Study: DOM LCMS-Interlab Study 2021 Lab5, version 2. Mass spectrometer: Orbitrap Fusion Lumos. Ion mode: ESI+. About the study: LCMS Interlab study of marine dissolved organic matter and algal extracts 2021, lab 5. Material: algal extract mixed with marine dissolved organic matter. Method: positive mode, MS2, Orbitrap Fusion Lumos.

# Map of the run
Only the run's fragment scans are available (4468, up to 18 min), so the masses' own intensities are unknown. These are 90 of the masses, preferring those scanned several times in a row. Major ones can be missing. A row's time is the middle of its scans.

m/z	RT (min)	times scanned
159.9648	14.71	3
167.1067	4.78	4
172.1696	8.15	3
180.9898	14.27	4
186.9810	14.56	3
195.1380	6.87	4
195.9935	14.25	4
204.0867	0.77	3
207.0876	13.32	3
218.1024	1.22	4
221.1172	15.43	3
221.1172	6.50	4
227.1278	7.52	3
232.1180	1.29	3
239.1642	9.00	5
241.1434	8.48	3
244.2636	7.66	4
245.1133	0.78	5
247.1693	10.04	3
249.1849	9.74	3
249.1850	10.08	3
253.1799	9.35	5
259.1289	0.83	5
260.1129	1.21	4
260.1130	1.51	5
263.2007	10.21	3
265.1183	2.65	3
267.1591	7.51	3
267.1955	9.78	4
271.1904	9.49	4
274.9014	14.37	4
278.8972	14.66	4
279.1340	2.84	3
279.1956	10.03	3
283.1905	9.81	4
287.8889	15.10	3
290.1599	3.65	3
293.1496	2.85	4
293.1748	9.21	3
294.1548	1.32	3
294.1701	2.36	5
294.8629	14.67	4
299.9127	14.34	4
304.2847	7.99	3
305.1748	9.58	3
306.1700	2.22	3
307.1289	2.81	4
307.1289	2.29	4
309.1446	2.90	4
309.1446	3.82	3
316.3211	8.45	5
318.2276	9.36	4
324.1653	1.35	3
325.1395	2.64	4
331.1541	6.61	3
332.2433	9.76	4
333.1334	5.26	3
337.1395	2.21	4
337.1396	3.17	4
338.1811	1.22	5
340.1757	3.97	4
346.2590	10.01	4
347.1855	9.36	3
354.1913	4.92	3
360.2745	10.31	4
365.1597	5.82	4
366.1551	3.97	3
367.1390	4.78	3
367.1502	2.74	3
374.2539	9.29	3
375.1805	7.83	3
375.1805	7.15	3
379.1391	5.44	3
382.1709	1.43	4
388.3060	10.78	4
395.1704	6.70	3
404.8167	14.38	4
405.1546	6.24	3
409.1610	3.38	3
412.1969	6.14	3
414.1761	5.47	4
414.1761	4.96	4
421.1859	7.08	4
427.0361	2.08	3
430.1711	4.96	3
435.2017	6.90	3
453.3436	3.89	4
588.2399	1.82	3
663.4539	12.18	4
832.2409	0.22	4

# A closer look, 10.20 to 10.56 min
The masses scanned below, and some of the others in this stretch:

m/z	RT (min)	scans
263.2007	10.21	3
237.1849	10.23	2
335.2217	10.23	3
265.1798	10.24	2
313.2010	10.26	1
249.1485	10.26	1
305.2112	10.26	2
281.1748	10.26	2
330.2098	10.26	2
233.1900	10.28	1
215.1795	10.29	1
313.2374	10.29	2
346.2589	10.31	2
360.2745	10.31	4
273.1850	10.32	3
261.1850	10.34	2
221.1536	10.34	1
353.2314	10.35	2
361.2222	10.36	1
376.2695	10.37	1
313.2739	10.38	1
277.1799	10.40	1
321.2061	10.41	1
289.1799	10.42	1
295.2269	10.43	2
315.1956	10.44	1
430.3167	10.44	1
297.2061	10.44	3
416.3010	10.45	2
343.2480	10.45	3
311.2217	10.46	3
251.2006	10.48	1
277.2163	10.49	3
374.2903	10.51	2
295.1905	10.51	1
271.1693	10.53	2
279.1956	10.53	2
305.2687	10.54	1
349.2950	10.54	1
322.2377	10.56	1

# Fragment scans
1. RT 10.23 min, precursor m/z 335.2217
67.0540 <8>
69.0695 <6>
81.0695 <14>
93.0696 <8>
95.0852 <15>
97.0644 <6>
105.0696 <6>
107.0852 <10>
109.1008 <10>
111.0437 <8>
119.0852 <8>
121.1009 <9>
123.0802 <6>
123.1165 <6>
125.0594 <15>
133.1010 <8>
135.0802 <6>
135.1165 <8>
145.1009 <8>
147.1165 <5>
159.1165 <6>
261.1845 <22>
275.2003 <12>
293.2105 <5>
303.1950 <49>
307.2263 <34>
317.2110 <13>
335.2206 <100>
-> Composition C20H31O4+; not identified further. (p = 1.00).
Annotated peaks:
  335.2206 C20H31O4+ precursor
  317.2110 C20H29O3+
  307.2263 C19H31O3+
  303.1950 C19H27O3+
  293.2105 C18H29O3+
  275.2003 C18H27O2+
  261.1845 C17H25O2+
  159.1165 C12H15+
  147.1165 C11H15+
  145.1009 C11H13+
  135.1165 C10H15+
  135.0802 C9H11O+
  133.1010 C10H13+
  125.0594 C7H9O2+
  123.1165 C9H15+
  123.0802 C8H11O+
  121.1009 C9H13+
  119.0852 C9H11+
  111.0437 C6H7O2+
  109.1008 C8H13+
  107.0852 C8H11+
  105.0696 C8H9+
  97.0644 C6H9O+
  95.0852 C7H11+
  93.0696 C7H9+
  81.0695 C6H9+
  69.0695 C5H9+
  67.0540 C5H7+

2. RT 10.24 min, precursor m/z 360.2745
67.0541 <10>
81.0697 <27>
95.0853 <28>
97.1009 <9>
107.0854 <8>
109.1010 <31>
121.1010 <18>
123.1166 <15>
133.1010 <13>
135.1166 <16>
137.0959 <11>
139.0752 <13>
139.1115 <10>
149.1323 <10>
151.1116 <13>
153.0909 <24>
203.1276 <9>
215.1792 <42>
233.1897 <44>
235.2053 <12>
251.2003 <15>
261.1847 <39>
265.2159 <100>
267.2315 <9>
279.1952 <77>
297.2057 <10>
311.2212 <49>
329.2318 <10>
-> Composition C19H38NO5+; not identified further. (p = 1.00).
Annotated peaks:
  329.2318 C18H33O5+
  311.2212 C18H31O4+
  297.2057 C17H29O4+
  279.1952 C17H27O3+
  267.2315 C17H31O2+
  265.2159 C17H29O2+
  261.1847 C17H25O2+
  251.2003 C16H27O2+
  235.2053 C16H27O+
  233.1897 C16H25O+
  215.1792 C16H23+
  203.1276 C10H19O4+
  153.0909 C9H13O2+
  151.1116 C10H15O+
  149.1323 C11H17+
  139.1115 C9H15O+
  139.0752 C8H11O2+
  137.0959 C9H13O+
  135.1166 C10H15+
  133.1010 C10H13+
  123.1166 C9H15+
  121.1010 C9H13+
  109.1010 C8H13+
  107.0854 C8H11+
  97.1009 C7H13+
  95.0853 C7H11+
  81.0697 C6H9+
  67.0541 C5H7+

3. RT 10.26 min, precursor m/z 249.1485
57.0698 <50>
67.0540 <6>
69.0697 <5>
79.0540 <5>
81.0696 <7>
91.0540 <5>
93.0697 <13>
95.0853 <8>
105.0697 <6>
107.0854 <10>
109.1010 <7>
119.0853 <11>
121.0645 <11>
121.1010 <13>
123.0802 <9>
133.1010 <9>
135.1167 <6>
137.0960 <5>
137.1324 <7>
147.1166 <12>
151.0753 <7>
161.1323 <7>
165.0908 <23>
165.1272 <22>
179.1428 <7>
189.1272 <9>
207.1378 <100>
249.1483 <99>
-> Composition C15H21O3+; not identified further. (p = 1.00).
Annotated peaks:
  249.1483 C15H21O3+ precursor
  207.1378 C13H19O2+
  189.1272 C13H17O+
  179.1428 C12H19O+
  165.1272 C11H17O+
  165.0908 C10H13O2+
  161.1323 C12H17+
  151.0753 C9H11O2+
  147.1166 C11H15+
  137.1324 C10H17+
  137.0960 C9H13O+
  135.1167 C10H15+
  133.1010 C10H13+
  123.0802 C8H11O+
  121.1010 C9H13+
  121.0645 C8H9O+
  119.0853 C9H11+
  109.1010 C8H13+
  107.0854 C8H11+
  105.0697 C8H9+
  95.0853 C7H11+
  93.0697 C7H9+
  91.0540 C7H7+
  81.0696 C6H9+
  79.0540 C6H7+
  69.0697 C5H9+
  67.0540 C5H7+
  57.0698 C4H9+

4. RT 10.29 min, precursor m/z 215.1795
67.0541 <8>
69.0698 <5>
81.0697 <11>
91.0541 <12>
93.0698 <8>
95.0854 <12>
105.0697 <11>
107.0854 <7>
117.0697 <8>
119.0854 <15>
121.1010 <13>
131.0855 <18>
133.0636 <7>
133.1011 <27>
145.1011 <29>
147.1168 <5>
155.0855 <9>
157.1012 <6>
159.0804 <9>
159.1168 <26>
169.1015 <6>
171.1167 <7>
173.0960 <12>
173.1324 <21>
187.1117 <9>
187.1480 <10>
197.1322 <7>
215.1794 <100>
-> Composition C16H23+; not identified further. (p = 1.00).
Annotated peaks:
  215.1794 C16H23+ precursor
  187.1480 C14H19+
  173.1324 C13H17+
  171.1167 C13H15+
  159.1168 C12H15+
  157.1012 C12H13+
  147.1168 C11H15+
  145.1011 C11H13+
  133.1011 C10H13+
  131.0855 C10H11+
  121.1010 C9H13+
  119.0854 C9H11+
  117.0697 C9H9+
  107.0854 C8H11+
  105.0697 C8H9+
  95.0854 C7H11+
  93.0698 C7H9+
  91.0541 C7H7+
  81.0697 C6H9+
  69.0698 C5H9+
  67.0541 C5H7+

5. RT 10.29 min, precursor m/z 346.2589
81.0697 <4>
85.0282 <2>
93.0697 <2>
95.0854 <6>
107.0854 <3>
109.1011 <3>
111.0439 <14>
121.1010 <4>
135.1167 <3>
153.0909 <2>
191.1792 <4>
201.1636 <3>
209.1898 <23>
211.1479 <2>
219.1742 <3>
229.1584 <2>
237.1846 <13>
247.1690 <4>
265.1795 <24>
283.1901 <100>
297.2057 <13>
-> Likely formula C18H32O5 ([M+NH4]+, ion C18H36NO5+). (p = 0.99).
Annotated peaks:
  297.2057 C17H29O4+
  283.1901 C16H27O4+
  265.1795 C16H25O3+
  237.1846 C15H25O2+
  209.1898 C14H25O+
  111.0439 C6H7O2+
  95.0854 C7H11+

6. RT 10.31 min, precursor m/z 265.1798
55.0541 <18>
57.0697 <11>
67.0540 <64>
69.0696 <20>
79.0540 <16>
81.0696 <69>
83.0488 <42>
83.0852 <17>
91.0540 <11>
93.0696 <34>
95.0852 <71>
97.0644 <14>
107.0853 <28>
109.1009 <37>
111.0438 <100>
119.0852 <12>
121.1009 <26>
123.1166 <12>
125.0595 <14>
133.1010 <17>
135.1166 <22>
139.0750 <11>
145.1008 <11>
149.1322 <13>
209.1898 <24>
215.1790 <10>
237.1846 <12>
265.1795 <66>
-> Composition C16H25O3+; not identified further. (p = 0.99).
Annotated peaks:
  265.1795 C16H25O3+ precursor
  237.1846 C15H25O2+
  209.1898 C14H25O+
  149.1322 C11H17+
  145.1008 C11H13+
  139.0750 C8H11O2+
  135.1166 C10H15+
  133.1010 C10H13+
  125.0595 C7H9O2+
  123.1166 C9H15+
  121.1009 C9H13+
  119.0852 C9H11+
  111.0438 C6H7O2+
  109.1009 C8H13+
  107.0853 C8H11+
  97.0644 C6H9O+
  95.0852 C7H11+
  93.0696 C7H9+
  91.0540 C7H7+
  83.0852 C6H11+
  83.0488 C5H7O+
  81.0696 C6H9+
  79.0540 C6H7+
  69.0696 C5H9+
  67.0540 C5H7+
  57.0697 C4H9+
  55.0541 C4H7+

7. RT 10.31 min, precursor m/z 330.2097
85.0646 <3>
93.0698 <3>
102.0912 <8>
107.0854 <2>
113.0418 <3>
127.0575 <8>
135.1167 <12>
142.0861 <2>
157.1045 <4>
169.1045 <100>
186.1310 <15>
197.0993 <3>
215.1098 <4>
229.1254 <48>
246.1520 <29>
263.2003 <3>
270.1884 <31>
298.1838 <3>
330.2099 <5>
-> Likely formula C17H31NO3S ([M+H]+, ion C17H32NO3S+). (p = 0.92). Likely class: Carboxylic acids and derivatives.
Annotated peaks:
  330.2099 C17H32NO3S+ precursor
  270.1884 C15H28NOS+
  246.1520 C12H24NO2S+
  229.1254 C12H21O2S+
  215.1098 C11H19O2S+
  186.1310 C10H20NS+
  169.1045 C10H17S+
  135.1167 C10H15+
  127.0575 C7H11S+
  102.0912 C5H12NO+

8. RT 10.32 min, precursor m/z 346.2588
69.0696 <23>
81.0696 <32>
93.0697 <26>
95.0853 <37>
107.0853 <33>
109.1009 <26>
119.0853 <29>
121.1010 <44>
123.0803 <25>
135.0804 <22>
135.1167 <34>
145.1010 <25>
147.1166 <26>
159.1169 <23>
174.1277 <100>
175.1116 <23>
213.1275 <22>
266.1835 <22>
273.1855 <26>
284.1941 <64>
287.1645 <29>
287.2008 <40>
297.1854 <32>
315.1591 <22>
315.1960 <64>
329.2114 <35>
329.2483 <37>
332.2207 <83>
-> Best ion formula, uncertain: C18H36NO5+. (p = 0.53).
Annotated peaks:
  175.1116 C12H15O+
  174.1277 C12H16N+
  159.1169 C12H15+
  147.1166 C11H15+
  145.1010 C11H13+
  135.1167 C10H15+
  135.0804 C9H11O+
  123.0803 C8H11O+
  121.1010 C9H13+
  119.0853 C9H11+
  109.1009 C8H13+
  107.0853 C8H11+
  95.0853 C7H11+
  93.0697 C7H9+
  81.0696 C6H9+
  69.0696 C5H9+

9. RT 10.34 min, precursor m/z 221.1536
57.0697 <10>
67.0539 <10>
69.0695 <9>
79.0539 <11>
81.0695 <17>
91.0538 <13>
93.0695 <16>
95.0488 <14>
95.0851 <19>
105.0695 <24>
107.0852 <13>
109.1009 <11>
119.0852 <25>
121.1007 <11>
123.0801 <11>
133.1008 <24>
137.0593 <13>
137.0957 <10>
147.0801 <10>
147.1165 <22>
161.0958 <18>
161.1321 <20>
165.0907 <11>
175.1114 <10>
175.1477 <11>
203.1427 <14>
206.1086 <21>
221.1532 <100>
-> Composition C14H21O2+; not identified further. (p = 1.00).
Annotated peaks:
  221.1532 C14H21O2+ precursor
  203.1427 C14H19O+
  175.1477 C13H19+
  175.1114 C12H15O+
  165.0907 C10H13O2+
  161.1321 C12H17+
  161.0958 C11H13O+
  147.1165 C11H15+
  147.0801 C10H11O+
  137.0957 C9H13O+
  137.0593 C8H9O2+
  133.1008 C10H13+
  123.0801 C8H11O+
  121.1007 C9H13+
  119.0852 C9H11+
  109.1009 C8H13+
  107.0852 C8H11+
  105.0695 C8H9+
  95.0851 C7H11+
  95.0488 C6H7O+
  93.0695 C7H9+
  91.0538 C7H7+
  81.0695 C6H9+
  79.0539 C6H7+
  69.0695 C5H9+
  67.0539 C5H7+
  57.0697 C4H9+

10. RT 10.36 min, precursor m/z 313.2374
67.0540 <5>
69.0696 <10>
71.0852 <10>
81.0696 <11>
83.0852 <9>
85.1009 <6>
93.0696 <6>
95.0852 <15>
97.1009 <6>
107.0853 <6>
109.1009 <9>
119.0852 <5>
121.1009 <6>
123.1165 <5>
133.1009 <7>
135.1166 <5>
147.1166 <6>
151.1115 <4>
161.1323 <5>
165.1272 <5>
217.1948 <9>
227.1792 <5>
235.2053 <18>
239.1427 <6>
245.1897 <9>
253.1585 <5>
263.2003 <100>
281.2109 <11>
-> Likely formula C18H32O4 ([M+H]+, ion C18H33O4+). (p = 0.85).
Annotated peaks:
  281.2109 C17H29O3+
  263.2003 C17H27O2+
  245.1897 C17H25O+
  235.2053 C16H27O+
  227.1792 C17H23+
  217.1948 C16H25+
  165.1272 C11H17O+
  161.1323 C12H17+
  151.1115 C10H15O+
  147.1166 C11H15+
  135.1166 C10H15+
  133.1009 C10H13+
  123.1165 C9H15+
  121.1009 C9H13+
  119.0852 C9H11+
  109.1009 C8H13+
  107.0853 C8H11+
  97.1009 C7H13+
  95.0852 C7H11+
  93.0696 C7H9+
  85.1009 C6H13+
  83.0852 C6H11+
  81.0696 C6H9+
  71.0852 C5H11+
  69.0696 C5H9+
  67.0540 C5H7+

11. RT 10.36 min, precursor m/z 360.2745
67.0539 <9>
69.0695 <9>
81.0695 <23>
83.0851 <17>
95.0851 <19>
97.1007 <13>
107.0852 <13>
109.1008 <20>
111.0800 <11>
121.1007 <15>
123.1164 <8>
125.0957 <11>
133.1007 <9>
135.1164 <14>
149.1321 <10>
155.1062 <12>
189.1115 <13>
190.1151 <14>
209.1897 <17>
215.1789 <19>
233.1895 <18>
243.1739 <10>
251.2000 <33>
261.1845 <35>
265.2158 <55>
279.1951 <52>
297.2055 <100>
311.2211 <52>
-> Likely formula C19H34O5 ([M+NH4]+, ion C19H38NO5+). (p = 0.99).
Annotated peaks:
  311.2211 C18H31O4+
  297.2055 C17H29O4+
  279.1951 C17H27O3+
  265.2158 C17H29O2+
  261.1845 C17H25O2+
  251.2000 C16H27O2+
  243.1739 C17H23O+
  233.1895 C16H25O+
  215.1789 C16H23+
  209.1897 C14H25O+
  189.1115 C9H17O4+
  155.1062 C9H15O2+
  149.1321 C11H17+
  135.1164 C10H15+
  133.1007 C10H13+
  125.0957 C8H13O+
  123.1164 C9H15+
  121.1007 C9H13+
  111.0800 C7H11O+
  109.1008 C8H13+
  107.0852 C8H11+
  97.1007 C7H13+
  95.0851 C7H11+
  83.0851 C6H11+
  81.0695 C6H9+
  69.0695 C5H9+
  67.0539 C5H7+

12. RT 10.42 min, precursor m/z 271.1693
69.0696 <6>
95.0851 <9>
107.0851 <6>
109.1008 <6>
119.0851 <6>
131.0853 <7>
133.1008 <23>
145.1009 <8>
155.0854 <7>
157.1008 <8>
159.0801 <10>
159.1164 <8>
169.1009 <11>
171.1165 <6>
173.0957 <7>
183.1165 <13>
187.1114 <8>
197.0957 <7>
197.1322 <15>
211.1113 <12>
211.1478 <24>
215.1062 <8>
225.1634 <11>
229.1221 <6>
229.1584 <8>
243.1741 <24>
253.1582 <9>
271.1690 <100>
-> Composition C18H23O2+; not identified further. (p = 1.00).
Annotated peaks:
  271.1690 C18H23O2+ precursor
  253.1582 C18H21O+
  243.1741 C17H23O+
  229.1584 C16H21O+
  229.1221 C15H17O2+
  225.1634 C17H21+
  215.1062 C14H15O2+
  211.1478 C16H19+
  211.1113 C15H15O+
  197.1322 C15H17+
  197.0957 C14H13O+
  187.1114 C13H15O+
  183.1165 C14H15+
  173.0957 C12H13O+
  171.1165 C13H15+
  169.1009 C13H13+
  159.1164 C12H15+
  159.0801 C11H11O+
  157.1008 C12H13+
  155.0854 C12H11+
  145.1009 C11H13+
  133.1008 C10H13+
  131.0853 C10H11+
  119.0851 C9H11+
  109.1008 C8H13+
  107.0851 C8H11+
  95.0851 C7H11+
  69.0696 C5H9+

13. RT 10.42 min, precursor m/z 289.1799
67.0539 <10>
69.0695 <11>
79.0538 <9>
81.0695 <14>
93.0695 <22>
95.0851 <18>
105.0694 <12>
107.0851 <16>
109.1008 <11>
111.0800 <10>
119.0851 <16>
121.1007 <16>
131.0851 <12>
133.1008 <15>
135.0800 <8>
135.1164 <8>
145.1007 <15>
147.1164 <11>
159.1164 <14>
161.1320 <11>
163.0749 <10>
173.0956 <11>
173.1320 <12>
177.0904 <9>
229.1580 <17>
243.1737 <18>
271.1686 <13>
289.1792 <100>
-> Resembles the [M+H-H2O]+ spectrum of FA 18:4;O (m/z 275.2006); the precursor differs by +O -H2. (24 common, 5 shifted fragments) That gives C18H25O3+. The scaffold is a hypothesis.
Annotated peaks:
  289.1792 C18H25O3+ precursor
  271.1686 C18H23O2+
  243.1737 C17H23O+
  177.0904 C11H13O2+
  173.1320 C13H17+
  173.0956 C12H13O+
  163.0749 C10H11O2+
  161.1320 C12H17+
  159.1164 C12H15+
  147.1164 C11H15+
  145.1007 C11H13+
  135.1164 C10H15+
  135.0800 C9H11O+
  133.1008 C10H13+
  131.0851 C10H11+
  121.1007 C9H13+
  119.0851 C9H11+
  111.0800 C7H11O+
  109.1008 C8H13+
  107.0851 C8H11+
  105.0694 C8H9+
  95.0851 C7H11+
  93.0695 C7H9+
  81.0695 C6H9+
  79.0538 C6H7+
  69.0695 C5H9+
  67.0539 C5H7+

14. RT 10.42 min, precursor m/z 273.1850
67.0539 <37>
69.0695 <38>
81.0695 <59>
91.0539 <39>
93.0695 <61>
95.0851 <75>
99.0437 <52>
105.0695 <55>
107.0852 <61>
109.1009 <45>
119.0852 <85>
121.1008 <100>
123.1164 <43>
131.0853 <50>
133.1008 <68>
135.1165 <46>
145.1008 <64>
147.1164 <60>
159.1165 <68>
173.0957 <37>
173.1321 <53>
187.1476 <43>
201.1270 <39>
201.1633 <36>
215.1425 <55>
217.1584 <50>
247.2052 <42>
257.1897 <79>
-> Composition C18H25O2+; not identified further. (p = 0.98).
Annotated peaks:
  217.1584 C15H21O+
  215.1425 C15H19O+
  201.1633 C15H21+
  201.1270 C14H17O+
  187.1476 C14H19+
  173.1321 C13H17+
  173.0957 C12H13O+
  159.1165 C12H15+
  147.1164 C11H15+
  145.1008 C11H13+
  135.1165 C10H15+
  133.1008 C10H13+
  131.0853 C10H11+
  123.1164 C9H15+
  121.1008 C9H13+
  119.0852 C9H11+
  109.1009 C8H13+
  107.0852 C8H11+
  105.0695 C8H9+
  99.0437 C5H7O2+
  95.0851 C7H11+
  93.0695 C7H9+
  91.0539 C7H7+
  81.0695 C6H9+
  69.0695 C5H9+
  67.0539 C5H7+

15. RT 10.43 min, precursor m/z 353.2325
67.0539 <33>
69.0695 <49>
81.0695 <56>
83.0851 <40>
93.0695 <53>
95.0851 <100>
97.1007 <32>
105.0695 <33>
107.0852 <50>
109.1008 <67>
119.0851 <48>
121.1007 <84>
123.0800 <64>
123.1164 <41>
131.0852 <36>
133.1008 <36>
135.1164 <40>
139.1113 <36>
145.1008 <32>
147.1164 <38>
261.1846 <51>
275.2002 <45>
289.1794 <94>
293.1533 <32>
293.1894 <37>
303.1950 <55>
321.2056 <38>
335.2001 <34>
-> Composition C20H33O5+; not identified further. (p = 1.00).
Annotated peaks:
  321.2056 C19H29O4+
  303.1950 C19H27O3+
  289.1794 C18H25O3+
  275.2002 C18H27O2+
  261.1846 C17H25O2+
  147.1164 C11H15+
  145.1008 C11H13+
  139.1113 C9H15O+
  135.1164 C10H15+
  133.1008 C10H13+
  131.0852 C10H11+
  123.1164 C9H15+
  123.0800 C8H11O+
  121.1007 C9H13+
  119.0851 C9H11+
  109.1008 C8H13+
  107.0852 C8H11+
  105.0695 C8H9+
  97.1007 C7H13+
  95.0851 C7H11+
  93.0695 C7H9+
  83.0851 C6H11+
  81.0695 C6H9+
  69.0695 C5H9+
  67.0539 C5H7+

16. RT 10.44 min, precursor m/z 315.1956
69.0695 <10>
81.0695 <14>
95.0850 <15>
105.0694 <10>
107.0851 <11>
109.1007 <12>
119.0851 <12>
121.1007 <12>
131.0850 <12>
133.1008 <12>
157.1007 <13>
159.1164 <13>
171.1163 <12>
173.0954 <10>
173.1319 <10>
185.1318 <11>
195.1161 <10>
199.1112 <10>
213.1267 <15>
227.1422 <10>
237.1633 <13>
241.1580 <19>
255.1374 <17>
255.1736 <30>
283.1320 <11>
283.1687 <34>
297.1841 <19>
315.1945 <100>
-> Composition C20H27O3+; not identified further. (p = 1.00).
Annotated peaks:
  315.1945 C20H27O3+ precursor
  297.1841 C20H25O2+
  283.1687 C19H23O2+
  255.1736 C18H23O+
  255.1374 C17H19O2+
  241.1580 C17H21O+
  237.1633 C18H21+
  227.1422 C16H19O+
  213.1267 C15H17O+
  199.1112 C14H15O+
  195.1161 C15H15+
  185.1318 C14H17+
  173.1319 C13H17+
  173.0954 C12H13O+
  171.1163 C13H15+
  159.1164 C12H15+
  157.1007 C12H13+
  133.1008 C10H13+
  131.0850 C10H11+
  121.1007 C9H13+
  119.0851 C9H11+
  109.1007 C8H13+
  107.0851 C8H11+
  105.0694 C8H9+
  95.0850 C7H11+
  81.0695 C6H9+
  69.0695 C5H9+

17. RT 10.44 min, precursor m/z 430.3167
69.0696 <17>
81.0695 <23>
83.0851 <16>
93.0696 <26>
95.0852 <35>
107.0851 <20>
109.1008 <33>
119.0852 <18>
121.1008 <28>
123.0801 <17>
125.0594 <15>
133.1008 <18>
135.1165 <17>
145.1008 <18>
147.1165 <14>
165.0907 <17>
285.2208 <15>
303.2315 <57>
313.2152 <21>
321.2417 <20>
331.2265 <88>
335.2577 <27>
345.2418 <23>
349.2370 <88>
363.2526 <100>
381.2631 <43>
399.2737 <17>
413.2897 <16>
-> Composition C23H44NO6+; not identified further. (p = 1.00).
Annotated peaks:
  413.2897 C23H41O6+
  399.2737 C22H39O6+
  381.2631 C22H37O5+
  363.2526 C22H35O4+
  349.2370 C21H33O4+
  345.2418 C22H33O3+
  335.2577 C21H35O3+
  331.2265 C21H31O3+
  321.2417 C20H33O3+
  313.2152 C21H29O2+
  303.2315 C20H31O2+
  285.2208 C20H29O+
  165.0907 C10H13O2+
  147.1165 C11H15+
  145.1008 C11H13+
  135.1165 C10H15+
  133.1008 C10H13+
  125.0594 C7H9O2+
  123.0801 C8H11O+
  121.1008 C9H13+
  119.0852 C9H11+
  109.1008 C8H13+
  107.0851 C8H11+
  95.0852 C7H11+
  93.0696 C7H9+
  83.0851 C6H11+
  81.0695 C6H9+
  69.0696 C5H9+

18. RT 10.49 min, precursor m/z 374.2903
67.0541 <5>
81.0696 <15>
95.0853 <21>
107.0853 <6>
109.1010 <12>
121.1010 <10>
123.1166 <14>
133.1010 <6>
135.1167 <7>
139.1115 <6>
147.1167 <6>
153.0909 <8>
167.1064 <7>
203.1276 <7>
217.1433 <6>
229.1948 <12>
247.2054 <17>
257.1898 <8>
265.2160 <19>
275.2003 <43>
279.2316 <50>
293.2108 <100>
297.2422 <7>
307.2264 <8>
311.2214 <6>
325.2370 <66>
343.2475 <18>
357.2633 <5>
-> Composition C20H40NO5+; not identified further. (p = 1.00).
Annotated peaks:
  357.2633 C20H37O5+
  343.2475 C19H35O5+
  325.2370 C19H33O4+
  311.2214 C18H31O4+
  307.2264 C19H31O3+
  297.2422 C18H33O3+
  293.2108 C18H29O3+
  279.2316 C18H31O2+
  275.2003 C18H27O2+
  265.2160 C17H29O2+
  257.1898 C18H25O+
  247.2054 C17H27O+
  229.1948 C17H25+
  217.1433 C11H21O4+
  203.1276 C10H19O4+
  167.1064 C10H15O2+
  153.0909 C9H13O2+
  147.1167 C11H15+
  139.1115 C9H15O+
  135.1167 C10H15+
  133.1010 C10H13+
  123.1166 C9H15+
  121.1010 C9H13+
  109.1010 C8H13+
  107.0853 C8H11+
  95.0853 C7H11+
  81.0696 C6H9+
  67.0541 C5H7+

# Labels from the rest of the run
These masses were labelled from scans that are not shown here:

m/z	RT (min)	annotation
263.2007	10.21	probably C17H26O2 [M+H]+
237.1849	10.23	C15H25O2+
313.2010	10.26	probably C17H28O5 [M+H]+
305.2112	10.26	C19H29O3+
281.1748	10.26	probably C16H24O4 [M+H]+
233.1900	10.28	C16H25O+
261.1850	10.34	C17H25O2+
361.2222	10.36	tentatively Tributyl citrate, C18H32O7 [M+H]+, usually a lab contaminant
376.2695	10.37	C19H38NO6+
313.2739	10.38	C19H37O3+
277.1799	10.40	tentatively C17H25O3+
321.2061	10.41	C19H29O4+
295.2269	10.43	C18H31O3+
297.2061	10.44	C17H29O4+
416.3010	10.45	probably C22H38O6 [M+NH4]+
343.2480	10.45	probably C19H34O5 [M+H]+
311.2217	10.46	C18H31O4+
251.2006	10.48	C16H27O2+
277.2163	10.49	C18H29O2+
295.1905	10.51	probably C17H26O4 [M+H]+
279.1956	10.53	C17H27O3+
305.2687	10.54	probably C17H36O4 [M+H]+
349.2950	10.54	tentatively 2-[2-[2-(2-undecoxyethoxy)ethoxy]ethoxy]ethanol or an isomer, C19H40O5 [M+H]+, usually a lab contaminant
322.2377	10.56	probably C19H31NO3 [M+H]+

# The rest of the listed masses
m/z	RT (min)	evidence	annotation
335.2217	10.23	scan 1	C20H31O4+
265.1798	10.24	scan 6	C16H25O3+
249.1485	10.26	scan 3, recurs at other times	C15H21O3+ (perhaps background, or a peak's tail)
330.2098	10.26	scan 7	probably C17H31NO3S [M+H]+
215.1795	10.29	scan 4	C16H23+
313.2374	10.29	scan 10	probably C18H32O4 [M+H]+
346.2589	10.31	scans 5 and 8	probably C18H32O5 [M+NH4]+
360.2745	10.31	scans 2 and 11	probably C19H34O5 [M+NH4]+
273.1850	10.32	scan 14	C18H25O2+
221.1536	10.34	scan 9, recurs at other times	C14H21O2+ (perhaps background, or a peak's tail)
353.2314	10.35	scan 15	C20H33O5+
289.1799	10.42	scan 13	C18H25O3+
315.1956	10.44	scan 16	C20H27O3+
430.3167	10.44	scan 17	C23H44NO6+
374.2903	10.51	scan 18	C20H40NO5+
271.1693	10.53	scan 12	C18H23O2+